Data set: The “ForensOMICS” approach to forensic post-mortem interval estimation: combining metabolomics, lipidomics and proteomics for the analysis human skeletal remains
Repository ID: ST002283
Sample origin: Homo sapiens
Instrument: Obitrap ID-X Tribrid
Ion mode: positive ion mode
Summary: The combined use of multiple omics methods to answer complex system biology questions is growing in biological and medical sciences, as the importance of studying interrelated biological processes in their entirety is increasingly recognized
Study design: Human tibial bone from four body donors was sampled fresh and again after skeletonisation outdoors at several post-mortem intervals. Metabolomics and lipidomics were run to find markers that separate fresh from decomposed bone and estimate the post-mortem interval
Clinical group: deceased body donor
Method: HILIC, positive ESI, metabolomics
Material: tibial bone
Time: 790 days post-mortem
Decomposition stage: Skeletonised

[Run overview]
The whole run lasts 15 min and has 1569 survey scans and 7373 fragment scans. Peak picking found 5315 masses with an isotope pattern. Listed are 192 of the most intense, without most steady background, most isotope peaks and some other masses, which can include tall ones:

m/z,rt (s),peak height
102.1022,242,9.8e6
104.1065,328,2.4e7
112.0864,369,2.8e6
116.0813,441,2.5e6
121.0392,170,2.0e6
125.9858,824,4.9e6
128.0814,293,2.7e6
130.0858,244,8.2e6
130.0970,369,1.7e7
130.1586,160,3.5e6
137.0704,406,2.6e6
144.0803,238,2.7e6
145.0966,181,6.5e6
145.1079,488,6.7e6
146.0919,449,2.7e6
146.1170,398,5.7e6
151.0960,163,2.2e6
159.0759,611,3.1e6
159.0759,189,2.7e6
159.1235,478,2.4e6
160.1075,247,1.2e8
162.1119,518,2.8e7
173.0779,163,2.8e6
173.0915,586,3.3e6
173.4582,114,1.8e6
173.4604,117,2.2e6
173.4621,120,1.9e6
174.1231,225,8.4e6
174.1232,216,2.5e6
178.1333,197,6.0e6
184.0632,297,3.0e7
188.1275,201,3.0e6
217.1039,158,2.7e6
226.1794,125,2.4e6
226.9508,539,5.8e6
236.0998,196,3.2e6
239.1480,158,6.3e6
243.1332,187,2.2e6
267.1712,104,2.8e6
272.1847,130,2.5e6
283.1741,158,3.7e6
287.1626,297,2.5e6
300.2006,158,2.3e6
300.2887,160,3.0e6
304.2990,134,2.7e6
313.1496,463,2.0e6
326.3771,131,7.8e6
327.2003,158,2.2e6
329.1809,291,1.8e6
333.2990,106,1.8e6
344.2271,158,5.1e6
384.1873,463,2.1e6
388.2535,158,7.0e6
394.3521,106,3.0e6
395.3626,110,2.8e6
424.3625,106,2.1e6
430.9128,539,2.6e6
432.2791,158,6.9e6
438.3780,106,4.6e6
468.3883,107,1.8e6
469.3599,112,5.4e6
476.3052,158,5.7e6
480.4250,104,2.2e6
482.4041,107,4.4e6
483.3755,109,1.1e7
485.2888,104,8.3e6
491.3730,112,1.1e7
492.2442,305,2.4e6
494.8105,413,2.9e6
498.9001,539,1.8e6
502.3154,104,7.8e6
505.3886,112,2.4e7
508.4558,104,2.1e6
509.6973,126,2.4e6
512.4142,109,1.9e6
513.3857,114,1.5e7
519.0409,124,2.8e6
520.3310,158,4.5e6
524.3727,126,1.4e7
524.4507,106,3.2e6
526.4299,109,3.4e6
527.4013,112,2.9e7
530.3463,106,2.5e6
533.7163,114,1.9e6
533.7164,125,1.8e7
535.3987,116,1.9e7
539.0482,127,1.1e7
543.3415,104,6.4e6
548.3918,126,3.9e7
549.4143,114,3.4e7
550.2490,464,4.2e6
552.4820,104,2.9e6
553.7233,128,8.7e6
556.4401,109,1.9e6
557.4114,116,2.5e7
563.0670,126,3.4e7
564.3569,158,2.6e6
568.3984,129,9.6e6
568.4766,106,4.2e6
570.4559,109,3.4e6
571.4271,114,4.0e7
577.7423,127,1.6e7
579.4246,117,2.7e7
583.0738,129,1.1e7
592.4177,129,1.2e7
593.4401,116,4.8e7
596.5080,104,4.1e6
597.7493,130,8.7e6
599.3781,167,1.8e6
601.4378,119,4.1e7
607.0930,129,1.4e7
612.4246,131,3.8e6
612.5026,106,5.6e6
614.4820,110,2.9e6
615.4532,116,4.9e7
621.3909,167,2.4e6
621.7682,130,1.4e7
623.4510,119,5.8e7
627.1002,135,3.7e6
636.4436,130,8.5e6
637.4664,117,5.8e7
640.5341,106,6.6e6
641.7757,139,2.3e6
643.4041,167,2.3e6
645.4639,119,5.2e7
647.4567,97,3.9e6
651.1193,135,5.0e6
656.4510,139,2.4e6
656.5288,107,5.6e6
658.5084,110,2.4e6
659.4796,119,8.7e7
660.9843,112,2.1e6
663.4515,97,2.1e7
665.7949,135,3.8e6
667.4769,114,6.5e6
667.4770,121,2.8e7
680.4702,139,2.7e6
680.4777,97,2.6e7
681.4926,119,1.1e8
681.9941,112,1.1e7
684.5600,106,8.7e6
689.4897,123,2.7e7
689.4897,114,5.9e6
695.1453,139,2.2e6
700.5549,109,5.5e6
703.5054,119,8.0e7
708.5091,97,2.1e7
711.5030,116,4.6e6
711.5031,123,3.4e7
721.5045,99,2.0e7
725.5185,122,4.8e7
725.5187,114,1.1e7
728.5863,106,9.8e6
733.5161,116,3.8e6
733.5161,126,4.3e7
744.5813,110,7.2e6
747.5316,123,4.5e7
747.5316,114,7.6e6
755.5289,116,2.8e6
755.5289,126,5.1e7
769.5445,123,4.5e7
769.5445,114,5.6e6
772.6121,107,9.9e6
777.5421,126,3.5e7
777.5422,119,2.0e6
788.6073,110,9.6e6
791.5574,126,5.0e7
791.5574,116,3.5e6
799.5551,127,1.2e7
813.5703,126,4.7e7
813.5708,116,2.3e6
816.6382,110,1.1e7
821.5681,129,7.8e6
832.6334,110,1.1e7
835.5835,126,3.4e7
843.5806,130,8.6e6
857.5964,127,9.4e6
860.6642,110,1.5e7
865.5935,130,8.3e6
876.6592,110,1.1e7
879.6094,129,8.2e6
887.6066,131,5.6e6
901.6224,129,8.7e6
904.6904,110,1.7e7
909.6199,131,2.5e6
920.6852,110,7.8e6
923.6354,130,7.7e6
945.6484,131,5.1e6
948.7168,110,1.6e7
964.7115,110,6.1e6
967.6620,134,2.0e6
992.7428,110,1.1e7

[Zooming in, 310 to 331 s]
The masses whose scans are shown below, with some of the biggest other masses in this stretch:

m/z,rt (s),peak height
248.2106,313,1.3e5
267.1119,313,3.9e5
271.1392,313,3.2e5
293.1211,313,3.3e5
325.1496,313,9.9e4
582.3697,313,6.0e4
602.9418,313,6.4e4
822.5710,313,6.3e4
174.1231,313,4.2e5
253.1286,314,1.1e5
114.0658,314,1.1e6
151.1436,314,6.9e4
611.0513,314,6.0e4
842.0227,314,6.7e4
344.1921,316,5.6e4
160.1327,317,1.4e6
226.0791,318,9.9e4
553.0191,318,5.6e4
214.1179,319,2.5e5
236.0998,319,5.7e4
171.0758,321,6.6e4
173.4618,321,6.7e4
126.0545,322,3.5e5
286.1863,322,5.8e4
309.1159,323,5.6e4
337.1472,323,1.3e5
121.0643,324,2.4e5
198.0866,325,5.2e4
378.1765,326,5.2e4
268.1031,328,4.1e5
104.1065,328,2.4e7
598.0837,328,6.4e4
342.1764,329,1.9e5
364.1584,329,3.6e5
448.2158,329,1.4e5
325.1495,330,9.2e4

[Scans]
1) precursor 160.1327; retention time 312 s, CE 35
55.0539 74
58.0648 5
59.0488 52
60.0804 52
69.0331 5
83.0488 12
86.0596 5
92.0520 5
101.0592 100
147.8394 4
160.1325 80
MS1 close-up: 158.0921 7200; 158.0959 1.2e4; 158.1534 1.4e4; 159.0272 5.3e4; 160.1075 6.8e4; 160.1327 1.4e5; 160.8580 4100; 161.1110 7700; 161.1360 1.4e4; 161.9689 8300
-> Ion formula C8H18NO2+; adduct and structure open.
Peak assignments: 55.0539 C4H7+; 58.0648 C3H8N+; 59.0488 C3H7O+; 60.0804 C3H10N+; 69.0331 C4H5O+; 83.0488 C5H7O+; 86.0596 C4H8NO+ (C4H10O lost); 101.0592 C5H9O2+ (C3H9N lost); 160.1325 C8H18NO2+ precursor

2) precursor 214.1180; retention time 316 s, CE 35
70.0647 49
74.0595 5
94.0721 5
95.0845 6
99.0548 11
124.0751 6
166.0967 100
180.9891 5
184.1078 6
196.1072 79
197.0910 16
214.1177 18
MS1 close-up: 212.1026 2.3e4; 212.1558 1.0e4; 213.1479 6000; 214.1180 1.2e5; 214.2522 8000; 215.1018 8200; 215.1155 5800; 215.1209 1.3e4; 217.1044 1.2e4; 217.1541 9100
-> Likely formula C9H15N3O3 ([M+H]+, ion C9H16N3O3+).
Peak assignments: 70.0647 C4H8N+; 74.0595 C3H8NO+; 95.0845 C7H11+; 99.0548 C4H7N2O+; 124.0751 C7H10NO+ (C2H6N2O2 lost); 166.0967 C8H12N3O+ (CH4O2 lost); 184.1078 C8H14N3O2+ (CH2O lost); 196.1072 C9H14N3O2+ (H2O lost); 197.0910 C9H13N2O3+ (NH3 lost); 214.1177 C9H16N3O3+ precursor

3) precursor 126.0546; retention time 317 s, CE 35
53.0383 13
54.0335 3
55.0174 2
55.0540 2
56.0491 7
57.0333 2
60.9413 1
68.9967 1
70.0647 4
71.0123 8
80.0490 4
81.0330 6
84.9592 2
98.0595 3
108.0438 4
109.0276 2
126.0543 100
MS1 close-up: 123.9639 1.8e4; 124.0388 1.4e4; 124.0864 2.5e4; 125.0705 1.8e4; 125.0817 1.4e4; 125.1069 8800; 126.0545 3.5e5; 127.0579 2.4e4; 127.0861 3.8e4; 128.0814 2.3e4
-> Likely formula C6H7NO2 ([M+H]+, ion C6H8NO2+).
Structure candidates for C6H7NO2 [M+H]+, most likely first: 2-methyl-4H-1,4-oxazepin-5-one, CC1=CNC(=O)C=CO1, p=6%; Cc1occc(=O)c1N (in silico), p=4%; Cc1c(N)occc1=O (in silico), p=3%; none of these, p=87%
Peak assignments: 53.0383 C4H5+ (C2H3NO2 lost); 54.0335 C3H4N+ (C3H4O2 lost); 55.0174 C3H3O+ (C3H5NO lost); 55.0540 C4H7+ (C2HNO2 lost); 56.0491 C3H6N+ (C3H2O2 lost); 57.0333 C3H5O+ (C3H3NO lost); 68.9967 C3HO2+ (C3H7N lost); 70.0647 C4H8N+ (C2O2 lost); 71.0123 C3H3O2+ (C3H5N lost); 80.0490 C5H6N+ (CH2O2 lost); 81.0330 C5H5O+ (CH3NO lost); 98.0595 C5H8NO+ (CO lost); 108.0438 C6H6NO+ (H2O lost); 109.0276 C6H5O2+ (NH3 lost); 126.0543 C6H8NO2+ precursor

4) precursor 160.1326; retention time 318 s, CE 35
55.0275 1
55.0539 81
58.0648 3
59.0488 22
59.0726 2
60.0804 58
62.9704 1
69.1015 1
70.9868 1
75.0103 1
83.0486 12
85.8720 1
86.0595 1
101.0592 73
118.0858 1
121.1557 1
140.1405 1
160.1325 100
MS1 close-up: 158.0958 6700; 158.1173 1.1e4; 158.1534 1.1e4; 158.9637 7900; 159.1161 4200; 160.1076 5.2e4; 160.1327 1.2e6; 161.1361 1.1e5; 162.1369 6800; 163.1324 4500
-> Ion formula C8H18NO2+; adduct and structure open.
Peak assignments: 55.0539 C4H7+; 58.0648 C3H8N+; 59.0488 C3H7O+; 60.0804 C3H10N+; 83.0486 C5H7O+; 101.0592 C5H9O2+ (C3H9N lost); 160.1325 C8H18NO2+ precursor

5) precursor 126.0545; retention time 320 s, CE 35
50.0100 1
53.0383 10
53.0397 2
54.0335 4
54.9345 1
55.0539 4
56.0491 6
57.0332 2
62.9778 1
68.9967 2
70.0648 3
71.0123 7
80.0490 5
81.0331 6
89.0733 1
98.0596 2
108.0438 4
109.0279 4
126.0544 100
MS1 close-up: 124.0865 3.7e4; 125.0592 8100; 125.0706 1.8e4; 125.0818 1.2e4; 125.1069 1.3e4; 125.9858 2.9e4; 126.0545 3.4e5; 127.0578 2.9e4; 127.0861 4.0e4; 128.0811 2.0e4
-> Likely formula C6H7NO2 ([M+H]+, ion C6H8NO2+).
Structure candidates for C6H7NO2 [M+H]+, most likely first: 2-methyl-4H-1,4-oxazepin-5-one, CC1=CNC(=O)C=CO1, p=6%; Cc1occc(=O)c1N (in silico), p=4%; Cc1c(N)occc1=O (in silico), p=3%; none of these, p=87%
Peak assignments: 53.0383 C4H5+ (C2H3NO2 lost); 54.0335 C3H4N+ (C3H4O2 lost); 55.0539 C4H7+ (C2HNO2 lost); 56.0491 C3H6N+ (C3H2O2 lost); 57.0332 C3H5O+ (C3H3NO lost); 68.9967 C3HO2+ (C3H7N lost); 70.0648 C4H8N+ (C2O2 lost); 71.0123 C3H3O2+ (C3H5N lost); 80.0490 C5H6N+ (CH2O2 lost); 81.0331 C5H5O+ (CH3NO lost); 98.0596 C5H8NO+ (CO lost); 108.0438 C6H6NO+ (H2O lost); 109.0279 C6H5O2+ (NH3 lost); 126.0544 C6H8NO2+ precursor

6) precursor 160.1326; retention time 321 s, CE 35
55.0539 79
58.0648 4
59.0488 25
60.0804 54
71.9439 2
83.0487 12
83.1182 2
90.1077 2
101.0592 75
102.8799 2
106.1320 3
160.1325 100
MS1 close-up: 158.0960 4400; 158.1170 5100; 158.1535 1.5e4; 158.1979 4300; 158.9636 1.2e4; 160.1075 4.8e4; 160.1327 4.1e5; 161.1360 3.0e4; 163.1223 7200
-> Ion formula C8H18NO2+; adduct and structure open.
Peak assignments: 55.0539 C4H7+; 58.0648 C3H8N+; 59.0488 C3H7O+; 60.0804 C3H10N+; 83.0487 C5H7O+; 101.0592 C5H9O2+ (C3H9N lost); 160.1325 C8H18NO2+ precursor

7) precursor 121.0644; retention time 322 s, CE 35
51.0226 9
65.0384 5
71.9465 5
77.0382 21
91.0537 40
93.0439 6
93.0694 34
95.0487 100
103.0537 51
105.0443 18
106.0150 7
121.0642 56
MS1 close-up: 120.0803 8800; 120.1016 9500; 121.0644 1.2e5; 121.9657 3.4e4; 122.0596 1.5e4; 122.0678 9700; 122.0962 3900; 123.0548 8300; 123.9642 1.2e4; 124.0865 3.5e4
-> Ion formula C8H9O+; adduct and structure open.
Peak assignments: 51.0226 C4H3+ (C4H6O lost); 65.0384 C5H5+ (C3H4O lost); 77.0382 C6H5+ (C2H4O lost); 91.0537 C7H7+ (CH2O lost); 93.0694 C7H9+ (CO lost); 95.0487 C6H7O+ (C2H2 lost); 103.0537 C8H7+ (H2O lost); 121.0642 C8H9O+ precursor

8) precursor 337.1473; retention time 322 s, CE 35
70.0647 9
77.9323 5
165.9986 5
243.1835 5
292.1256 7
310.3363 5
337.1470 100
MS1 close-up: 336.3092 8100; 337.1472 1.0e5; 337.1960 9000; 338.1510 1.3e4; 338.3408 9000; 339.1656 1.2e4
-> Ion formula C13H22N4NaO5+; adduct and structure open. This ion alone may not settle the call.
Peak assignments: 70.0647 C4H8N+; 165.9986 C4H3N2NaO4+•; 292.1256 C12H19N3NaO4+ (CH3NO lost); 337.1470 C13H22N4NaO5+ precursor

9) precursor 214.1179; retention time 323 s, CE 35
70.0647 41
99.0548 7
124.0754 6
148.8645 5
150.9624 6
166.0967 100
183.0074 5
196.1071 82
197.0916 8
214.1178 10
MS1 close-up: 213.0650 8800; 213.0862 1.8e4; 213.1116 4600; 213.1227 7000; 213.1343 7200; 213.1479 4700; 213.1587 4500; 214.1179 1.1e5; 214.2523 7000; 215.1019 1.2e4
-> Likely formula C9H15N3O3 ([M+H]+, ion C9H16N3O3+).
Peak assignments: 70.0647 C4H8N+; 99.0548 C4H7N2O+; 124.0754 C7H10NO+ (C2H6N2O2 lost); 166.0967 C8H12N3O+ (CH4O2 lost); 196.1071 C9H14N3O2+ (H2O lost); 197.0916 C9H13N2O3+ (NH3 lost); 214.1178 C9H16N3O3+ precursor

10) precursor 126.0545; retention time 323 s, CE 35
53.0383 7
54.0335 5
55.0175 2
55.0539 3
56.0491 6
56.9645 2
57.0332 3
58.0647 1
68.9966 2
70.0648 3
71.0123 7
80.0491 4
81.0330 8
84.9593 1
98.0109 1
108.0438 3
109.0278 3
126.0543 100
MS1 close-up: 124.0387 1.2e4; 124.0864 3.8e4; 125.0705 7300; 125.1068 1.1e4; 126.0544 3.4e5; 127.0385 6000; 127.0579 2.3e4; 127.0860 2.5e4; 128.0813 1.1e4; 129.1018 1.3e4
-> Likely formula C6H7NO2 ([M+H]+, ion C6H8NO2+).
Structure candidates for C6H7NO2 [M+H]+, most likely first: 2-methyl-4H-1,4-oxazepin-5-one, CC1=CNC(=O)C=CO1, p=6%; Cc1occc(=O)c1N (in silico), p=4%; Cc1c(N)occc1=O (in silico), p=3%; none of these, p=87%
Peak assignments: 53.0383 C4H5+ (C2H3NO2 lost); 54.0335 C3H4N+ (C3H4O2 lost); 55.0175 C3H3O+ (C3H5NO lost); 55.0539 C4H7+ (C2HNO2 lost); 56.0491 C3H6N+ (C3H2O2 lost); 57.0332 C3H5O+ (C3H3NO lost); 68.9966 C3HO2+ (C3H7N lost); 70.0648 C4H8N+ (C2O2 lost); 71.0123 C3H3O2+ (C3H5N lost); 80.0491 C5H6N+ (CH2O2 lost); 81.0330 C5H5O+ (CH3NO lost); 108.0438 C6H6NO+ (H2O lost); 109.0278 C6H5O2+ (NH3 lost); 126.0543 C6H8NO2+ precursor

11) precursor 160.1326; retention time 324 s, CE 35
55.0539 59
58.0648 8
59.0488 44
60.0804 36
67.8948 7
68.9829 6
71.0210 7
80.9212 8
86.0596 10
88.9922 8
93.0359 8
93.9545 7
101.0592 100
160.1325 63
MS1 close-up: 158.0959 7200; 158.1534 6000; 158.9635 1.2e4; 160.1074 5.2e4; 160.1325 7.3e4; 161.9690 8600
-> Ion formula C8H18NO2+; adduct and structure open.
Peak assignments: 55.0539 C4H7+; 58.0648 C3H8N+; 59.0488 C3H7O+; 60.0804 C3H10N+; 86.0596 C4H8NO+ (C4H10O lost); 101.0592 C5H9O2+ (C3H9N lost); 160.1325 C8H18NO2+ precursor

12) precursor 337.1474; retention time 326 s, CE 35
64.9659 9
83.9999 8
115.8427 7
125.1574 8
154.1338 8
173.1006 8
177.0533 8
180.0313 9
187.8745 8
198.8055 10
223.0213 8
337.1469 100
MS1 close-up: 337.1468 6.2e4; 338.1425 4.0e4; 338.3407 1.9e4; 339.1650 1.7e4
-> Ion formula C13H22N4NaO5+; adduct and structure open. This ion alone may not settle the call.

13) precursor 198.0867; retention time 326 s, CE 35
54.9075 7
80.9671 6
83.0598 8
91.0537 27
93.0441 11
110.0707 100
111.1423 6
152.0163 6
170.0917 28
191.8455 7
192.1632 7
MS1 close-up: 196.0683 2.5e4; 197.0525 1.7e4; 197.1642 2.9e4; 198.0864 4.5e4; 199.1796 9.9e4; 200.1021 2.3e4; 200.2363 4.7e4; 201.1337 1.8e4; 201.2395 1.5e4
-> Likely formula C8H11N3O3 ([M+H]+, ion C8H12N3O3+).
Structure candidates for C8H11N3O3 [M+H]+, most likely first: N-Acetylhistidine, CC(=O)NC(Cc1cnc[nH]1)C(=O)O, p=49%; methyl (2S)-2-formamido-3-(1H-imidazol-5-yl)propanoate, COC(=O)C(Cc1cnc[nH]1)NC=O, p=27%; none of these, p=24%
Peak assignments: 83.0598 C4H7N2+; 91.0537 C7H7+; 93.0441 C5H5N2+; 110.0707 C5H8N3+ (C3H4O3 lost); 170.0917 C7H12N3O2+ (CO lost)

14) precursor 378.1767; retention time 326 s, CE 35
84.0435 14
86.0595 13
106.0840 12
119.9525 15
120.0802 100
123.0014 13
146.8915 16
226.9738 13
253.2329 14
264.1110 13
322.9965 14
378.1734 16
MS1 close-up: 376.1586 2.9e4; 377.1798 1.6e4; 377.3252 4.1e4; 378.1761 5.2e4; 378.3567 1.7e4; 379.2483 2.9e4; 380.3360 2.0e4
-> Unknown.

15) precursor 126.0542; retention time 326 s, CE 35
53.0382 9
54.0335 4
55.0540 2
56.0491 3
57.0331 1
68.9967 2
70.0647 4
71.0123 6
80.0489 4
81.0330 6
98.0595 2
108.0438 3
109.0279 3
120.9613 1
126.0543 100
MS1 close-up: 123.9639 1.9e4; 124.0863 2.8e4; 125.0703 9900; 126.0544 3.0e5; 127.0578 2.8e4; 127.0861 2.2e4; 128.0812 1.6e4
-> Likely formula C6H7NO2 ([M+H]+, ion C6H8NO2+).
Structure candidates for C6H7NO2 [M+H]+, most likely first: 2-methyl-4H-1,4-oxazepin-5-one, CC1=CNC(=O)C=CO1, p=6%; Cc1occc(=O)c1N (in silico), p=4%; Cc1c(N)occc1=O (in silico), p=3%; none of these, p=87%
Peak assignments: 53.0382 C4H5+ (C2H3NO2 lost); 54.0335 C3H4N+ (C3H4O2 lost); 55.0540 C4H7+ (C2HNO2 lost); 56.0491 C3H6N+ (C3H2O2 lost); 57.0331 C3H5O+ (C3H3NO lost); 68.9967 C3HO2+ (C3H7N lost); 70.0647 C4H8N+ (C2O2 lost); 71.0123 C3H3O2+ (C3H5N lost); 80.0489 C5H6N+ (CH2O2 lost); 81.0330 C5H5O+ (CH3NO lost); 98.0595 C5H8NO+ (CO lost); 108.0438 C6H6NO+ (H2O lost); 109.0279 C6H5O2+ (NH3 lost); 126.0543 C6H8NO2+ precursor

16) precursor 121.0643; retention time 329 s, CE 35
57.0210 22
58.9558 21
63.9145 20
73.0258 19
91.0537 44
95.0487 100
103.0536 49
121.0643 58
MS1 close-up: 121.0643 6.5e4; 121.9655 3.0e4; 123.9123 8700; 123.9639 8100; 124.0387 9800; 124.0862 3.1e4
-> Ion formula C8H9O+; adduct and structure open.
Peak assignments: 91.0537 C7H7+ (CH2O lost); 95.0487 C6H7O+ (C2H2 lost); 103.0536 C8H7+ (H2O lost); 121.0643 C8H9O+ precursor

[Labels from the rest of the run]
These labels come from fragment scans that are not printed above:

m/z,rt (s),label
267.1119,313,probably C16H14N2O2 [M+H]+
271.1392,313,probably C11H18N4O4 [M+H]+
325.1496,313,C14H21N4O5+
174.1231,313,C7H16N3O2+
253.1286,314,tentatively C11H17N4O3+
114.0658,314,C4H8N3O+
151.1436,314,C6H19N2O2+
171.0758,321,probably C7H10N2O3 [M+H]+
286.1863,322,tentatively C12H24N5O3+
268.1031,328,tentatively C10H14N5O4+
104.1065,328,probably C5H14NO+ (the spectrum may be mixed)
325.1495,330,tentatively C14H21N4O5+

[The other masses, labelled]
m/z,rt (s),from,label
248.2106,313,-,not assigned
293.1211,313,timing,probably [M+Na]+ of the molecule that gives 271.1392 (C11H18N4O4)
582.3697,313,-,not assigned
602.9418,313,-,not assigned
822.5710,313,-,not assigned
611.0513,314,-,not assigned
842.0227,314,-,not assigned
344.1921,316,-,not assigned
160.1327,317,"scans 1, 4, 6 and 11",C8H18NO2+
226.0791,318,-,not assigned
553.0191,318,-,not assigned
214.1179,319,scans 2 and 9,probably C9H15N3O3 [M+H]+
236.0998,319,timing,probably [M+Na]+ of the molecule that gives 214.1179 (C9H15N3O3)
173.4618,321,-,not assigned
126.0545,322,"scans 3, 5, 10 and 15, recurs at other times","probably C6H7NO2 [M+H]+ (perhaps background, or a peak's tail)"
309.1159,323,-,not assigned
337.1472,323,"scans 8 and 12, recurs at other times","probably C13H22N4NaO5+ (perhaps background, or a peak's tail)"
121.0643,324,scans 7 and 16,C8H9O+
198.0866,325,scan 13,probably C8H11N3O3 [M+H]+
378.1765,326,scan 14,not assigned
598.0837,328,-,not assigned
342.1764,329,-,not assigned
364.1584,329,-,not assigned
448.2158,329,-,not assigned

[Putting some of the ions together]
- At 313 s, 2 masses probably come from one molecule, C11H18N4O4: 271.1392 [M+H]+ and 293.1211 [M+Na]+.
- At 319 s, 2 masses probably come from one molecule, C9H15N3O3: 214.1179 [M+H]+ and 236.0998 [M+Na]+.